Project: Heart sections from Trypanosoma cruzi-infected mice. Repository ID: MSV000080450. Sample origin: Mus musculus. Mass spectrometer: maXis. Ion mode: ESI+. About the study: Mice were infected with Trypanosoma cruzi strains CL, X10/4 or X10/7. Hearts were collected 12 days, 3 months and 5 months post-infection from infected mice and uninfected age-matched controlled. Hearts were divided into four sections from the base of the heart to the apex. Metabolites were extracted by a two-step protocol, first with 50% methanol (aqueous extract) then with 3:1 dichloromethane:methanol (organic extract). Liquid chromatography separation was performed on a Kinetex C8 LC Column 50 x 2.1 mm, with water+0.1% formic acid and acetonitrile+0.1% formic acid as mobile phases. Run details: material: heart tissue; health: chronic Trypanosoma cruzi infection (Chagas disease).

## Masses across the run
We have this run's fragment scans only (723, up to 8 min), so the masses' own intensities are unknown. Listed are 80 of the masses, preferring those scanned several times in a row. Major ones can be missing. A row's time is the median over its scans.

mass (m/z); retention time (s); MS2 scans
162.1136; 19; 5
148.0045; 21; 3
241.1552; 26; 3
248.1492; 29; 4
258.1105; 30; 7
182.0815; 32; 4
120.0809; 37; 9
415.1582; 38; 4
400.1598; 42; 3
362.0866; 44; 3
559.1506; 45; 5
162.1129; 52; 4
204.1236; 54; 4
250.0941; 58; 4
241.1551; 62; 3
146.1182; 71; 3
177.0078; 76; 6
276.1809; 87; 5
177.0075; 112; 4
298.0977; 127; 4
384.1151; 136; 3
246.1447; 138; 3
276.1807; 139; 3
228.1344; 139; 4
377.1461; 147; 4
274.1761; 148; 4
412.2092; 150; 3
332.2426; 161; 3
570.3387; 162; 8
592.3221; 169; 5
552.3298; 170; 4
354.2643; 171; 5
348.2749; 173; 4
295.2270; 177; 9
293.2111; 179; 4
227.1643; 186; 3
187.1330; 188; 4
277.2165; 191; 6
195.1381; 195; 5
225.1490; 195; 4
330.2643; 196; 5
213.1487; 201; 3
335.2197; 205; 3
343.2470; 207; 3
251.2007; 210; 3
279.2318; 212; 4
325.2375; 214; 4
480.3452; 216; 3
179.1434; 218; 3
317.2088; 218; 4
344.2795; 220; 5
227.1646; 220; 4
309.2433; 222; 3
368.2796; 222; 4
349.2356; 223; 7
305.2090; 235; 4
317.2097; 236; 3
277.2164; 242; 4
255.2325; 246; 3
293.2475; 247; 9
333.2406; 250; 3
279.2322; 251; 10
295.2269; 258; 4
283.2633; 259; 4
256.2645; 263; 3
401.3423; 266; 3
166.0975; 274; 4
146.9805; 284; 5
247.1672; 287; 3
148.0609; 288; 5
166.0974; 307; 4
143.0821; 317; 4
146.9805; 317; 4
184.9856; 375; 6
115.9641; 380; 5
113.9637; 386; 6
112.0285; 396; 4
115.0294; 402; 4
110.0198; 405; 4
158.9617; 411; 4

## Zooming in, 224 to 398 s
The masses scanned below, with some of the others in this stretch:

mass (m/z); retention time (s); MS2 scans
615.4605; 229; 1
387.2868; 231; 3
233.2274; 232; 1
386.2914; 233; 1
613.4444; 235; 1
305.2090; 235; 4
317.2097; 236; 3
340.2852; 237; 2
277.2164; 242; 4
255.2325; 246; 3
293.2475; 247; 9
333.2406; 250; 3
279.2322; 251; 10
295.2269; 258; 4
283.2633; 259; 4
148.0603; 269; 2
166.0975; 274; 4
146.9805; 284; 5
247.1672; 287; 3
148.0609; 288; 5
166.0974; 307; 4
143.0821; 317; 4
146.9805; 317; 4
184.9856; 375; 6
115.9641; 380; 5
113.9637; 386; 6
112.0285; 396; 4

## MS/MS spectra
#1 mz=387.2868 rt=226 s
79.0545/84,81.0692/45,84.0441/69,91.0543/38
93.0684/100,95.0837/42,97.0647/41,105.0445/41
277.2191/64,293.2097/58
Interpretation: Tentative composition C25H39O3+. This scan alone may not settle the call.
Assigned peaks: 79.0545: C6H7+ | 81.0692: C6H9+ | 91.0543: C7H7+ | 93.0684: C7H9+ | 97.0647: C6H9O+ | 277.2191: C18H29O2+ | 293.2097: C18H29O3+ loss of C7H10

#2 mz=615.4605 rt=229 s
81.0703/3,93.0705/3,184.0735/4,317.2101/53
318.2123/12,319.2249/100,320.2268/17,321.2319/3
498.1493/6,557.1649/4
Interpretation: Ion formula C36H64NaO6+; adduct and structure open.

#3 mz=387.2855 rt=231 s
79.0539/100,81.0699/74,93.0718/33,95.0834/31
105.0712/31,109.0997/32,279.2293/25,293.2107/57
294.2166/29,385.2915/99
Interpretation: No annotation.

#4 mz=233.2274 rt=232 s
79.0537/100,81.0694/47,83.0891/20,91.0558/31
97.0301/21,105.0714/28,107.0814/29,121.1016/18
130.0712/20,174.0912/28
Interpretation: Tentative composition C17H29+. Some main peaks are unassigned, so the spectrum may be mixed.

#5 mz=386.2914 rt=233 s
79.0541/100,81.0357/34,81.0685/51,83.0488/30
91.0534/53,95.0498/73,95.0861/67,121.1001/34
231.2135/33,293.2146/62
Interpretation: Tentative composition C21H40NO5+. Likely class: Fatty Acyls.
Assigned peaks: 79.0541: C6H7+ | 81.0685: C6H9+ | 83.0488: C5H7O+ | 91.0534: C7H7+ | 95.0498: C6H7O+ | 95.0861: C7H11+ | 121.1001: C9H13+

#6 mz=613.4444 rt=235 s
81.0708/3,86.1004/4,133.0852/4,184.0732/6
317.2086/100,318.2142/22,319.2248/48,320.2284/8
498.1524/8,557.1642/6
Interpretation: Formula candidates: C31H66O9P+ 0.10.

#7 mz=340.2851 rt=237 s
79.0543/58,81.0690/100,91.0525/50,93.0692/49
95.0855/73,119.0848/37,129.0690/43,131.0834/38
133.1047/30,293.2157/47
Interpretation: Ion formula C20H38NO3+; adduct and structure open.
Assigned peaks: 79.0543: C6H7+ | 81.0690: C6H9+ | 93.0692: C7H9+ | 95.0855: C7H11+ | 119.0848: C9H11+ | 129.0690: C10H9+

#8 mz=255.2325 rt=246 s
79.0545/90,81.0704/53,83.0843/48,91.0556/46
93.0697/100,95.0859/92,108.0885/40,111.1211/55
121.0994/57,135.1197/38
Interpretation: Ion formula C16H31O2+; adduct and structure open.
Ranked candidates for C16H30O2 [M+H]+: 7% 1-hydroxyhexadec-10-en-7-one, CCCCCC=CCCC(=O)CCCCCCO | 4% 11Z-Tetradecenyl acetate, CCC=CCCCCCCCCCCOC(C)=O | 4% 7Z-Tetradecenyl acetate, CCCCCCC=CCCCCCCOC(C)=O | 85% other
Assigned peaks: 79.0545: C6H7+ | 81.0704: C6H9+ | 83.0843: C6H11+ | 91.0556: C7H7+ | 93.0697: C7H9+ | 95.0859: C7H11+

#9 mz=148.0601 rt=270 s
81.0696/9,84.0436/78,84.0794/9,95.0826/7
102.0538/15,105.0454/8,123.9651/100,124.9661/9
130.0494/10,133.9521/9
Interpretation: Likely glutamic acid, NC(CCC(=O)O)C(=O)O (C5H9NO4, [M+H]+). Likely class: Carboxylic acids and derivatives.
Ranked candidates for C5H9NO4 [M+H]+: 76% glutamic acid, NC(CCC(=O)O)C(=O)O | 24% other
Assigned peaks: 84.0436: C4H6NO+ loss of CH2O2 + H2O | 102.0538: C4H8NO2+ loss of CH2O2 | 130.0494: C5H8NO3+ loss of H2O

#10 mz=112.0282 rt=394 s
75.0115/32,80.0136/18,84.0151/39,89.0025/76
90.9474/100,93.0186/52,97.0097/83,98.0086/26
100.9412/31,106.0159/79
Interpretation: By mass alone: 80.0136 C4H2NO+.

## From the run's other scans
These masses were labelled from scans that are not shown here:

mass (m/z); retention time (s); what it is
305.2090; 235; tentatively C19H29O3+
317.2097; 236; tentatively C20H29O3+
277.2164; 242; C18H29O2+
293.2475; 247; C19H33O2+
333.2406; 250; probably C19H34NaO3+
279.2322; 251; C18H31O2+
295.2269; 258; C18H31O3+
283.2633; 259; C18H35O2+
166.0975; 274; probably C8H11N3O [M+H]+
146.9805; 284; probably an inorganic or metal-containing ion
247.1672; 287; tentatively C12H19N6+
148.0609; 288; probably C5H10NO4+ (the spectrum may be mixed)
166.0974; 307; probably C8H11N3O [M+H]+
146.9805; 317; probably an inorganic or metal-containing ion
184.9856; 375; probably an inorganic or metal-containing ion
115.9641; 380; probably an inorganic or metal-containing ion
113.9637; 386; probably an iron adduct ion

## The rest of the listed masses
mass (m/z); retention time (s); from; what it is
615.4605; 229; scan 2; C36H64NaO6+
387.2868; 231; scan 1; tentatively C25H39O3+
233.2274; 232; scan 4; tentatively C17H29+ (the spectrum may be mixed)
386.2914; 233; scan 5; tentatively C21H40NO5+
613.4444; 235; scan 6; unknown
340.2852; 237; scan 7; C20H38NO3+
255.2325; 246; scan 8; C16H31O2+
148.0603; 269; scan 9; likely glutamic acid, C5H9NO4 [M+H]+
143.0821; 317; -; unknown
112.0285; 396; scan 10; unknown